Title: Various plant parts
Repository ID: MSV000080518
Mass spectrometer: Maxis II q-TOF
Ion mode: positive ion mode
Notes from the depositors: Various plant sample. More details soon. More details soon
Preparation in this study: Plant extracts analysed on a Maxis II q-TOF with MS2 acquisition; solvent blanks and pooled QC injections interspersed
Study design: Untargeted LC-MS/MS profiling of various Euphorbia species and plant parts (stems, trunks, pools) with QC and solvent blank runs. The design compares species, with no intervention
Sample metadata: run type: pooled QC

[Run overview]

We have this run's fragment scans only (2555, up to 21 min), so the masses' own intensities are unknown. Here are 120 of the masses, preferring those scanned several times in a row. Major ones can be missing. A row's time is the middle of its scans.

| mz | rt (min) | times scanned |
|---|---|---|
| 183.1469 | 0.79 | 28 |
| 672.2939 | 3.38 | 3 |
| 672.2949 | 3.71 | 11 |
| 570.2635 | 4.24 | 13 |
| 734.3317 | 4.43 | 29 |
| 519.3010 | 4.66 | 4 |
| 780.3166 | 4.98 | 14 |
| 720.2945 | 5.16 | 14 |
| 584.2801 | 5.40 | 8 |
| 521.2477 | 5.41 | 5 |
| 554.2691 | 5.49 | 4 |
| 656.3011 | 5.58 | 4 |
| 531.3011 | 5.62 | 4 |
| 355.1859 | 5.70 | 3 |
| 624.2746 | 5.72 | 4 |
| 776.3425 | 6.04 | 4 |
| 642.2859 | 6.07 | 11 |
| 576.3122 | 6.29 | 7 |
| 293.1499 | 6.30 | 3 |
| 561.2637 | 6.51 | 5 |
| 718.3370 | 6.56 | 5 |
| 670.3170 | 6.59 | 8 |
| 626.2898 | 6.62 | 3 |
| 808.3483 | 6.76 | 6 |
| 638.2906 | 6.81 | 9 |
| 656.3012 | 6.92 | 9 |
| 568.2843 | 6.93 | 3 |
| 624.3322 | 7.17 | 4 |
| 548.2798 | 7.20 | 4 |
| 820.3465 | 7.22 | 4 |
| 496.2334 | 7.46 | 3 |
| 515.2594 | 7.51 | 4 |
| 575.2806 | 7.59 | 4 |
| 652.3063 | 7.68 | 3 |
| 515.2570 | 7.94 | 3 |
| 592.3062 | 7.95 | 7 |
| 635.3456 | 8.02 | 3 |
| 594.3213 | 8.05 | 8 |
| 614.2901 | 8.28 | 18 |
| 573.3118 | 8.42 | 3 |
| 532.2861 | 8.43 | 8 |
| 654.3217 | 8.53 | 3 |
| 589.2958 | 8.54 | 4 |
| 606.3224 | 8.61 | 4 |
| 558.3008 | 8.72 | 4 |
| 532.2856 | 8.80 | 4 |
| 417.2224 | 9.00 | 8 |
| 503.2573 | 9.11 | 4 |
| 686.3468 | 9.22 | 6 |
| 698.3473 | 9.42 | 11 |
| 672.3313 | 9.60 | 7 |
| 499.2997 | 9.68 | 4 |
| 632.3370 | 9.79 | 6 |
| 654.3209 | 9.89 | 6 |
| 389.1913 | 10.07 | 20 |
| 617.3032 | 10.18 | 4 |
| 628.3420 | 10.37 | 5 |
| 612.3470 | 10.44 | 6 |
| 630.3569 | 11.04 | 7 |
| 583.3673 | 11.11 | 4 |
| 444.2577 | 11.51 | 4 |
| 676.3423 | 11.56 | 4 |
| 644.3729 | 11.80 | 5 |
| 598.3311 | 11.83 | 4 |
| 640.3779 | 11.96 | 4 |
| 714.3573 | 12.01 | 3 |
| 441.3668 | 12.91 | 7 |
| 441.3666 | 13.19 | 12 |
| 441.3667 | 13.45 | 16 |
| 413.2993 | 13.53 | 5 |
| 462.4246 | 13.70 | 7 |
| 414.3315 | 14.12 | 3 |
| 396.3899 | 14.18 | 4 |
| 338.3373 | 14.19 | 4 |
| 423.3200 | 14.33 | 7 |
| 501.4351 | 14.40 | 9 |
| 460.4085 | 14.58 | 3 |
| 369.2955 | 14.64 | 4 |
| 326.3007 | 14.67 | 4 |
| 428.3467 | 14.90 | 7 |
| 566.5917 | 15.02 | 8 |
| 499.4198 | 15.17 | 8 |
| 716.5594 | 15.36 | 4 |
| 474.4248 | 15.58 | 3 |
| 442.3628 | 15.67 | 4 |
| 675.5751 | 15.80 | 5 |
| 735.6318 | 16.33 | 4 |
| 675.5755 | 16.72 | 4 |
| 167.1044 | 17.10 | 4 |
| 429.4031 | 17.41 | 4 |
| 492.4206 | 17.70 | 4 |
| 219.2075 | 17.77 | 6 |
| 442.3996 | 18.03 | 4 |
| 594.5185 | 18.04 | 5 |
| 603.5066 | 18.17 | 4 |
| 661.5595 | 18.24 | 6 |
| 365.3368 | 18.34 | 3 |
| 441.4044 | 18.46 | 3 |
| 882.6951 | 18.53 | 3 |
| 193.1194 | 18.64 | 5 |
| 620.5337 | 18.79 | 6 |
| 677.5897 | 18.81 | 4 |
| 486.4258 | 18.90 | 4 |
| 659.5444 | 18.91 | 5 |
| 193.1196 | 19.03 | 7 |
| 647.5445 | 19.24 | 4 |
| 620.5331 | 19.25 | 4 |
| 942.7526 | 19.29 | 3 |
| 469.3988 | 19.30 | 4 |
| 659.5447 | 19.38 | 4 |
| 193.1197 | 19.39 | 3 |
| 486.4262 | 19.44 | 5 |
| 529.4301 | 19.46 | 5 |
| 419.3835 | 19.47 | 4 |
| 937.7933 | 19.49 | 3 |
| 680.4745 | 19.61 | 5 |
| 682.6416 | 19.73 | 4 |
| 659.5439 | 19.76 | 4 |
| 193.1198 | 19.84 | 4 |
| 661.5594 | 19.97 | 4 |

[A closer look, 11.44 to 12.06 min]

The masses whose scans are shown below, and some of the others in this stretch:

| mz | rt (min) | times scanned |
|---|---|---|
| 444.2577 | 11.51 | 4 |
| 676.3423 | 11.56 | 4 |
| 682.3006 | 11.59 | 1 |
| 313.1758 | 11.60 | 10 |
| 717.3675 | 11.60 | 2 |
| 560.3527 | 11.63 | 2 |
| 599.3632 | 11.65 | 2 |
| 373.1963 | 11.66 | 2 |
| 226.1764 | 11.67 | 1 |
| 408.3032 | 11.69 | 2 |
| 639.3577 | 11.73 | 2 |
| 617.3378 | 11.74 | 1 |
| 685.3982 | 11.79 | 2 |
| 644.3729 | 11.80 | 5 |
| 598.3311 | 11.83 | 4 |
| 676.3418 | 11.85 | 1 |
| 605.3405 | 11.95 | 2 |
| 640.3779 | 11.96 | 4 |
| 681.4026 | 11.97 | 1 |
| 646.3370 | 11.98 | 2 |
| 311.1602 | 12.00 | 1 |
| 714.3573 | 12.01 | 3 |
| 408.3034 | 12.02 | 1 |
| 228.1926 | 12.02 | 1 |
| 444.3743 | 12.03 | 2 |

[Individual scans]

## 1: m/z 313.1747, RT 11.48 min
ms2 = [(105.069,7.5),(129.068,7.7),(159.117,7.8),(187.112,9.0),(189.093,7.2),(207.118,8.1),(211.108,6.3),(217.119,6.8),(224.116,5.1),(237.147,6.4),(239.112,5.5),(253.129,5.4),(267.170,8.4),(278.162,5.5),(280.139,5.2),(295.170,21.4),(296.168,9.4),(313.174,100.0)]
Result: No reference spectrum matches. Formula: undetermined. Mass differences fit CH2O2 to 267.170.

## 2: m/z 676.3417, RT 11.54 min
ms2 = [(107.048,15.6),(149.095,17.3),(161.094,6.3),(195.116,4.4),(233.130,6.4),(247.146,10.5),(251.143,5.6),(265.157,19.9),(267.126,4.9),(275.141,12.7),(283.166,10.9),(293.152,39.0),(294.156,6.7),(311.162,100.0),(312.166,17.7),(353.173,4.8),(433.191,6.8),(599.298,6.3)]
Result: Likely formula C39H46O9 ([M+NH4]+, ion C39H50NO9+). This scan alone may not settle the call.
Peak assignments: 107.048 C7H7O+ | 149.095 C10H13O+ | 161.094 C11H13O+ | 195.116 C15H15+ | 233.130 C18H17+ | 247.146 C19H19+ | 251.143 C18H19O+ | 265.157 C19H21O+ | 275.141 C20H19O+ | 283.166 C19H23O2+ | 293.152 C20H21O2+ | 311.162 C20H23O3+ | 353.173 C22H25O4+ | 599.298 C37H43O7+ (loss of C2H7NO2)

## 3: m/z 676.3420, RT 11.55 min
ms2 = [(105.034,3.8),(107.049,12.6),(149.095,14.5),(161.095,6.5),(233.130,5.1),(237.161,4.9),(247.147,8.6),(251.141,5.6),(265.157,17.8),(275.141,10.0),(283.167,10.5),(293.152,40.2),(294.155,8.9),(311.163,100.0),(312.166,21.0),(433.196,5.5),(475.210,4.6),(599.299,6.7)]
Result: Likely formula C39H46O9 ([M+NH4]+, ion C39H50NO9+). Likely class: Prenol lipids.
Peak assignments: 107.049 C7H7O+ | 149.095 C10H13O+ | 161.095 C11H13O+ | 233.130 C18H17+ | 237.161 C18H21+ | 247.147 C19H19+ | 251.141 C18H19O+ | 265.157 C19H21O+ | 275.141 C20H19O+ | 283.167 C19H23O2+ | 293.152 C20H21O2+ | 311.163 C20H23O3+ | 433.196 C27H29O5+ | 475.210 C29H31O6+ | 599.299 C37H43O7+ (loss of C2H7NO2)

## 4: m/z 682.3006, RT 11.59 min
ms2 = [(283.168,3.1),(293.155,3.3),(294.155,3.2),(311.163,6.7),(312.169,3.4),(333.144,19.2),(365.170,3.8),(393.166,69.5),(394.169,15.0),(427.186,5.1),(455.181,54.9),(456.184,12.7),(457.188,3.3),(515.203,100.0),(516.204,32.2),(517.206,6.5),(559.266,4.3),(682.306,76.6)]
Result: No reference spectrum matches. Formula candidates: C40H44NO9+, score 0.10.

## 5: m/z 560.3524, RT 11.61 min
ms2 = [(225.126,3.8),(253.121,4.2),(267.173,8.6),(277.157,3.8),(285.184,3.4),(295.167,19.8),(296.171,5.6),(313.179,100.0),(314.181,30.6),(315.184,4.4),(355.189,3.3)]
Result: Tentative composition C32H50NO7+.
Peak assignments: 253.121 C17H17O2+ | 267.173 C19H23O+ | 295.167 C20H23O2+ | 313.179 C20H25O3+

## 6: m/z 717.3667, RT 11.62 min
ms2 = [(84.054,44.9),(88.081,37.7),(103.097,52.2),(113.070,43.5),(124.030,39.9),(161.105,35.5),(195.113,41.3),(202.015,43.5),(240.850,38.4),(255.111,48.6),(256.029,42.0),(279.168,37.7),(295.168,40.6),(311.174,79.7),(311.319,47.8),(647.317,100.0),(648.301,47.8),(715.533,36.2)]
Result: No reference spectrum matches. Formula: undetermined. Small ions: 103.097 C3H11N4+, 84.054 C3H6N3+.

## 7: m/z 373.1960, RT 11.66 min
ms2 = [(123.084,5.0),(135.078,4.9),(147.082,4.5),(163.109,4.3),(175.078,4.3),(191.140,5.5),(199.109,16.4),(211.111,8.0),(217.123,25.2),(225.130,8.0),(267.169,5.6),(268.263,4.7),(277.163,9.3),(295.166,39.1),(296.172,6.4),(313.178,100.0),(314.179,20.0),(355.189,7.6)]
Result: Tentative composition C22H29O5+.
Peak assignments: 147.082 C10H11O+ | 199.109 C14H15O+ | 211.111 C15H15O+ | 217.123 C14H17O2+ | 295.166 C20H23O2+ (loss of C2H6O3) | 313.178 C20H25O3+ (loss of C2H4O2) | 355.189 C22H27O4+ (loss of H2O)

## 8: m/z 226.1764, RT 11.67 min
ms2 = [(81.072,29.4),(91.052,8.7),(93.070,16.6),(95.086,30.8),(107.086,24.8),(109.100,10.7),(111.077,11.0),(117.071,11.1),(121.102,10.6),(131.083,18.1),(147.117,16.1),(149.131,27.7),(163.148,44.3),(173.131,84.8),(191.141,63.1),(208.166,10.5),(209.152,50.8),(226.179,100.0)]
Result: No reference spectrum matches. Formula: undetermined. Mass differences fit H2O to 208.166.

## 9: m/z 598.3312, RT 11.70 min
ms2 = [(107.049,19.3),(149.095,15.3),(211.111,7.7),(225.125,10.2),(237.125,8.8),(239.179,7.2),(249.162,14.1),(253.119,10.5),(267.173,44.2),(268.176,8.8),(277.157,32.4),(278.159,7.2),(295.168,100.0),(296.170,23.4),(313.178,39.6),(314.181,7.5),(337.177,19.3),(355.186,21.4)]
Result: Likely formula C34H44O8 ([M+NH4]+, ion C34H48NO8+).
Peak assignments: 107.049 C7H7O+ | 149.095 C10H13O+ | 211.111 C15H15O+ | 225.125 C16H17O+ | 237.125 C17H17O+ | 239.179 C18H23+ | 249.162 C19H21+ | 253.119 C17H17O2+ | 267.173 C19H23O+ | 277.157 C20H21O+ | 295.168 C20H23O2+ | 313.178 C20H25O3+ | 337.177 C22H25O3+ | 355.186 C22H27O4+

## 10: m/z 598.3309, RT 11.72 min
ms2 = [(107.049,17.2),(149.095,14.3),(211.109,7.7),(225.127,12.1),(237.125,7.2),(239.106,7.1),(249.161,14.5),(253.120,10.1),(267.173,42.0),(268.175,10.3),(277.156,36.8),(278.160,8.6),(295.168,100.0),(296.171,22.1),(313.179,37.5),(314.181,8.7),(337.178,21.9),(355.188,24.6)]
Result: Tentative composition C34H48NO8+.
Peak assignments: 107.049 C7H7O+ | 149.095 C10H13O+ | 211.109 C15H15O+ | 225.127 C16H17O+ | 237.125 C17H17O+ | 239.106 C16H15O2+ | 249.161 C19H21+ | 253.120 C17H17O2+ | 267.173 C19H23O+ | 277.156 C20H21O+ | 295.168 C20H23O2+ | 313.179 C20H25O3+ | 337.178 C22H25O3+ | 355.188 C22H27O4+

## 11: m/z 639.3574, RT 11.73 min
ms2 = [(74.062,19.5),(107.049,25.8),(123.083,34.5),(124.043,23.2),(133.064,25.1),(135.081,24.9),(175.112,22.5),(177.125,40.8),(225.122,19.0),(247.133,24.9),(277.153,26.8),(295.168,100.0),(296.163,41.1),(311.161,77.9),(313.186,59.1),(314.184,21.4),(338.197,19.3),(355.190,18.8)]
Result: Tentative composition C36H51N2O8+. Another ion of the same compound would help confirm this.
Peak assignments: 74.062 C3H8NO+ | 107.049 C7H7O+ | 133.064 C9H9O+ | 135.081 C9H11O+ | 175.112 C12H15O+ | 225.122 C11H17N2O3+ | 247.133 C15H19O3+ | 277.153 C15H21N2O3+ | 296.163 C19H22NO2+ | 313.186 C13H29O8+ | 338.197 C18H28NO5+

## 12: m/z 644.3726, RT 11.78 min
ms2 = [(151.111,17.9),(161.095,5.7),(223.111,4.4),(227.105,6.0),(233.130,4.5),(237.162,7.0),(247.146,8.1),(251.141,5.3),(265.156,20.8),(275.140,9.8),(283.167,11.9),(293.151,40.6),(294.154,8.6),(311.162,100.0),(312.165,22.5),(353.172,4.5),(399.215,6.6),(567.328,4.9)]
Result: Likely formula C36H50O9 ([M+NH4]+, ion C36H54NO9+).
Peak assignments: 151.111 C10H15O+ | 161.095 C11H13O+ | 223.111 C16H15O+ | 227.105 C15H15O2+ | 233.130 C18H17+ | 237.162 C18H21+ | 247.146 C19H19+ | 251.141 C18H19O+ | 265.156 C19H21O+ | 275.140 C20H19O+ | 283.167 C19H23O2+ | 293.151 C20H21O2+ | 311.162 C20H23O3+ | 353.172 C22H25O4+ | 399.215 C24H31O5+ | 567.328 C34H47O7+ (loss of C2H7NO2)

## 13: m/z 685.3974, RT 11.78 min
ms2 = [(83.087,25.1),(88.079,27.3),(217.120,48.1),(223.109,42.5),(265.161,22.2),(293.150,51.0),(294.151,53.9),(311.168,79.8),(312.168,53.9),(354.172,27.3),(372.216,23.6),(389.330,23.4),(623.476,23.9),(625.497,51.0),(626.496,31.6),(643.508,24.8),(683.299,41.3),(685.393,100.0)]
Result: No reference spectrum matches. Formula: undetermined. Small ions: 83.087 C6H11+.

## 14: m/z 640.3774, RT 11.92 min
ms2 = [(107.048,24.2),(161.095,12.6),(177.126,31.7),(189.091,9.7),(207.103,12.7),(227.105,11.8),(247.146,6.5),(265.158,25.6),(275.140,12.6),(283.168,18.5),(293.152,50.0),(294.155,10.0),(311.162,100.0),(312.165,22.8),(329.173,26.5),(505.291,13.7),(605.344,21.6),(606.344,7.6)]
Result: Likely formula C37H50O8 ([M+NH4]+, ion C37H54NO8+).
Peak assignments: 107.048 C7H7O+ | 161.095 C11H13O+ | 177.126 C12H17O+ | 189.091 C12H13O2+ | 207.103 C12H15O3+ | 227.105 C15H15O2+ | 247.146 C19H19+ | 265.158 C19H21O+ | 275.140 C20H19O+ | 283.168 C19H23O2+ | 293.152 C20H21O2+ | 311.162 C20H23O3+ | 329.173 C20H25O4+ | 505.291 C32H41O5+ | 605.344 C37H49O7+ (loss of H2O + NH3) | 606.344 C36H48NO7+

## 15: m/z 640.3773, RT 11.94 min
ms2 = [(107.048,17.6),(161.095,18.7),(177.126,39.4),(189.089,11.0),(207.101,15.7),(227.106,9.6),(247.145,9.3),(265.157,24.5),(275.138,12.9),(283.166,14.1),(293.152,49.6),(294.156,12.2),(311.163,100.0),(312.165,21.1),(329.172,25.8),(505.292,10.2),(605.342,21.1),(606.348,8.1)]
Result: Likely formula C37H50O8 ([M+NH4]+, ion C37H54NO8+).
Peak assignments: 107.048 C7H7O+ | 161.095 C11H13O+ | 177.126 C12H17O+ | 189.089 C12H13O2+ | 207.101 C12H15O3+ | 227.106 C15H15O2+ | 247.145 C19H19+ | 265.157 C19H21O+ | 283.166 C19H23O2+ | 293.152 C20H21O2+ | 311.163 C20H23O3+ | 329.172 C20H25O4+ | 505.292 C32H41O5+ | 605.342 C37H49O7+ (loss of H2O + NH3)

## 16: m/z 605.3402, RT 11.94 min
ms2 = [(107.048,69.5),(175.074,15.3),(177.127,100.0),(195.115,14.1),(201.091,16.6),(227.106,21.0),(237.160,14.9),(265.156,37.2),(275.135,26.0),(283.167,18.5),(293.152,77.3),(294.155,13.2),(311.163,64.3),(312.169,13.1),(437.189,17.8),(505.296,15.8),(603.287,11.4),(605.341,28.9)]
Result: Elutes with scan 14, and together they fit one molecule, C37H50O8, as [M+NH4]+ there and [M+H-H2O]+ here. That would make the ion C37H49O7+.
Peak assignments: 107.048 C7H7O+ | 175.074 C11H11O2+ | 177.127 C12H17O+ | 195.115 C15H15+ | 201.091 C13H13O2+ | 227.106 C15H15O2+ | 265.156 C19H21O+ | 283.167 C19H23O2+ | 293.152 C20H21O2+ | 311.163 C20H23O3+ | 505.296 C32H41O5+ | 605.341 C37H49O7+ precursor

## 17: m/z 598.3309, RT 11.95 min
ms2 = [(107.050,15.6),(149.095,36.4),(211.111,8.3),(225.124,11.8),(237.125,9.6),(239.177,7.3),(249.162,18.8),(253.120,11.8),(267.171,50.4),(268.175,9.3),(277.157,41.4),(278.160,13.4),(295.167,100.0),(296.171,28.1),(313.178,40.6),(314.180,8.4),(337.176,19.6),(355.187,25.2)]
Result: Likely formula C34H44O8 ([M+NH4]+, ion C34H48NO8+). Likely class: Prenol lipids.
Peak assignments: 107.050 C7H7O+ | 149.095 C10H13O+ | 211.111 C15H15O+ | 237.125 C17H17O+ | 239.177 C18H23+ | 249.162 C19H21+ | 253.120 C17H17O2+ | 267.171 C19H23O+ | 277.157 C20H21O+ | 295.167 C20H23O2+ | 313.178 C20H25O3+ | 337.176 C22H25O3+ | 355.187 C22H27O4+

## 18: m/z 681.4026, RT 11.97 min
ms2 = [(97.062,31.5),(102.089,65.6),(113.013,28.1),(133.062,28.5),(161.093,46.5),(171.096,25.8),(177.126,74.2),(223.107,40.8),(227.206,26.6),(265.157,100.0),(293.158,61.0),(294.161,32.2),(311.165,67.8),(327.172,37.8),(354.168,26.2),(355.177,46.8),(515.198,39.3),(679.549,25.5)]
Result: Tentative composition C39H57N2O8+. Another ion of the same compound would help confirm this.
Peak assignments: 102.089 C5H12NO+ | 133.062 C4H9N2O3+ | 161.093 C6H13N2O3+ | 177.126 C12H17O+ | 223.107 C11H15N2O3+ | 293.158 C13H25O7+ | 311.165 C20H23O3+ | 354.168 C21H24NO4+

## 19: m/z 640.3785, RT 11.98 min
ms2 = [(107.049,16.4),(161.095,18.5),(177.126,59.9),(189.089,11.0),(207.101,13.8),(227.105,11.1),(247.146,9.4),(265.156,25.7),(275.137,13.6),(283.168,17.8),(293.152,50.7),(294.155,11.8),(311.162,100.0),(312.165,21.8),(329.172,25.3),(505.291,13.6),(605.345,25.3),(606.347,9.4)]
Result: Likely formula C37H50O8 ([M+NH4]+, ion C37H54NO8+).
Peak assignments: 107.049 C7H7O+ | 161.095 C11H13O+ | 177.126 C12H17O+ | 189.089 C12H13O2+ | 207.101 C12H15O3+ | 227.105 C15H15O2+ | 247.146 C19H19+ | 265.156 C19H21O+ | 283.168 C19H23O2+ | 293.152 C20H21O2+ | 311.162 C20H23O3+ | 329.172 C20H25O4+ | 505.291 C32H41O5+ | 605.345 C37H49O7+ (loss of H2O + NH3)

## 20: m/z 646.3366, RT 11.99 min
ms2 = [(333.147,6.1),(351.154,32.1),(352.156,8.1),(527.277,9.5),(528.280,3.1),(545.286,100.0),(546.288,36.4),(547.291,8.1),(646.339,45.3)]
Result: Tentative composition C38H48NO8+. This scan alone may not settle the call.
Peak assignments: 333.147 C22H21O3+ | 351.154 C22H23O4+ | 527.277 C34H39O5+ | 545.286 C34H41O6+ | 646.339 C38H48NO8+ precursor

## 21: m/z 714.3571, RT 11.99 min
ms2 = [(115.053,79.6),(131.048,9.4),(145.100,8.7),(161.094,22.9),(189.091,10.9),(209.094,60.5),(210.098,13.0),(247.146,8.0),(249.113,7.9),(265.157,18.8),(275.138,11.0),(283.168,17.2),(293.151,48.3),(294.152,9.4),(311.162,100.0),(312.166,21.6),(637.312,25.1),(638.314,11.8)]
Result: Likely formula C42H48O9 ([M+NH4]+, ion C42H52NO9+).
Peak assignments: 115.053 C9H7+ | 131.048 C9H7O+ | 145.100 C11H13+ | 189.091 C12H13O2+ | 209.094 C15H13O+ | 247.146 C19H19+ | 249.113 C14H17O4+ | 265.157 C19H21O+ | 283.168 C19H23O2+ | 293.151 C20H21O2+ | 311.162 C20H23O3+ | 637.312 C40H45O7+ (loss of C2H7NO2)

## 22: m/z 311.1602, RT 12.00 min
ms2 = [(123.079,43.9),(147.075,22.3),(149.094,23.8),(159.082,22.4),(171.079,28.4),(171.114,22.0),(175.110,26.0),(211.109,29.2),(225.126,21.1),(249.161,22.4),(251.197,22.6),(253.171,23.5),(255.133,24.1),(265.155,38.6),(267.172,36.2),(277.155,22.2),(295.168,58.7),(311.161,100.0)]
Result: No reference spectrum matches. Formula: undetermined. Mass differences fit CO2 to 267.172, CH2O2 to 265.155.

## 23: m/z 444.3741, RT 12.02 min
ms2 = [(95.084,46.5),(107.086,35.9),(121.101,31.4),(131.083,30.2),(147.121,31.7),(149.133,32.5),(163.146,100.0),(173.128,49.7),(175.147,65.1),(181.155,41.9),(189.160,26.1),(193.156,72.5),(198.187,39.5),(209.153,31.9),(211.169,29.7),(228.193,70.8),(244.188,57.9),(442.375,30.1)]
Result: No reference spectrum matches. Formula: undetermined. Small ions: 149.133 C11H17+, 121.101 C9H13+.

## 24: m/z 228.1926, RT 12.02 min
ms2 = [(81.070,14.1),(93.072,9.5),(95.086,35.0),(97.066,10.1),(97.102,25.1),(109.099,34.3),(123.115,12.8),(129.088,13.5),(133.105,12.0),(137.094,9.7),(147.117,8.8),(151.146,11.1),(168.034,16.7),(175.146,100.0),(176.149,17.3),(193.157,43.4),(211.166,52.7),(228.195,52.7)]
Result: Likely formula C13H22O2 ([M+NH4]+, ion C13H26NO2+).
Peak assignments: 81.070 C6H9+ | 95.086 C7H11+ | 97.066 C6H9O+ | 97.102 C7H13+ | 123.115 C9H15+ | 147.117 C11H15+ | 151.146 C11H19+ (loss of C2H7NO2) | 175.146 C13H19+ (loss of 2 H2O + NH3) | 193.157 C13H21O+ (loss of H2O + NH3) | 228.195 C13H26NO2+ precursor

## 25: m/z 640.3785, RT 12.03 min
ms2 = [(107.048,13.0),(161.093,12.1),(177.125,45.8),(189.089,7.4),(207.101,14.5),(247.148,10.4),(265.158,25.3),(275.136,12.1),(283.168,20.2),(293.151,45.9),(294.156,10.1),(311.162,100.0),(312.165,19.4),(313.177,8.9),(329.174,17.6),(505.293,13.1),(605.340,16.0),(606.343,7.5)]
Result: Likely formula C37H50O8 ([M+NH4]+, ion C37H54NO8+). Likely class: Prenol lipids.
Peak assignments: 107.048 C7H7O+ | 177.125 C12H17O+ | 189.089 C12H13O2+ | 207.101 C12H15O3+ | 247.148 C19H19+ | 265.158 C19H21O+ | 283.168 C19H23O2+ | 293.151 C20H21O2+ | 311.162 C20H23O3+ | 313.177 C20H25O3+ | 329.174 C20H25O4+ | 505.293 C32H41O5+ | 605.340 C37H49O7+ (loss of H2O + NH3)

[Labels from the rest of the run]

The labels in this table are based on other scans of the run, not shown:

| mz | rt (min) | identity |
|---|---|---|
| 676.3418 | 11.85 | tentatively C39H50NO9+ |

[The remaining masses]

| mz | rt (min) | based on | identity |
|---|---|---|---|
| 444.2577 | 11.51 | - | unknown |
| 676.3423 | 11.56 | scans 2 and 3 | probably C39H46O9 [M+NH4]+ |
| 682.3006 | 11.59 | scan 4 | unknown |
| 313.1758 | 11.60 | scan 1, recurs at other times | unknown (perhaps background, or a peak's tail) |
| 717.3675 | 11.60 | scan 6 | unknown |
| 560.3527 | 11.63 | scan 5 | tentatively C32H50NO7+ |
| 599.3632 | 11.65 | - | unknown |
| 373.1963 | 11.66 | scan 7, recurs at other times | tentatively C22H29O5+ (perhaps background, or a peak's tail) |
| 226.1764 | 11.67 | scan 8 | unknown |
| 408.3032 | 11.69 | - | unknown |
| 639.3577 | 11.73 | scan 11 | tentatively C36H51N2O8+ |
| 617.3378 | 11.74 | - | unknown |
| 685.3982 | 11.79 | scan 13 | unknown |
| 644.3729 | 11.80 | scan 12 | probably C36H50O9 [M+NH4]+ |
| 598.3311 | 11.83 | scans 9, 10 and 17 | probably C34H44O8 [M+NH4]+ |
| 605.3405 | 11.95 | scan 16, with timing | probably [M+H-H2O]+ of the molecule that gives 640.3779 (C37H50O8) |
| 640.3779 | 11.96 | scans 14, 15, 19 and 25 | probably C37H50O8 [M+NH4]+ |
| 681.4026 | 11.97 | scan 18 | tentatively C39H57N2O8+ |
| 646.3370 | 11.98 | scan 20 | tentatively C38H48NO8+ |
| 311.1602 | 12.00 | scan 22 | unknown |
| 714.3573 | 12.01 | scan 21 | probably C42H48O9 [M+NH4]+ |
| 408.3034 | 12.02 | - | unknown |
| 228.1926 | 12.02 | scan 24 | probably C13H22O2 [M+NH4]+ |
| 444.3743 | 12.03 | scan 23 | unknown |

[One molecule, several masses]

- At 11.96 min, 2 masses probably come from one molecule, C37H50O8: 640.3779 [M+NH4]+ and 605.3405 [M+H-H2O]+.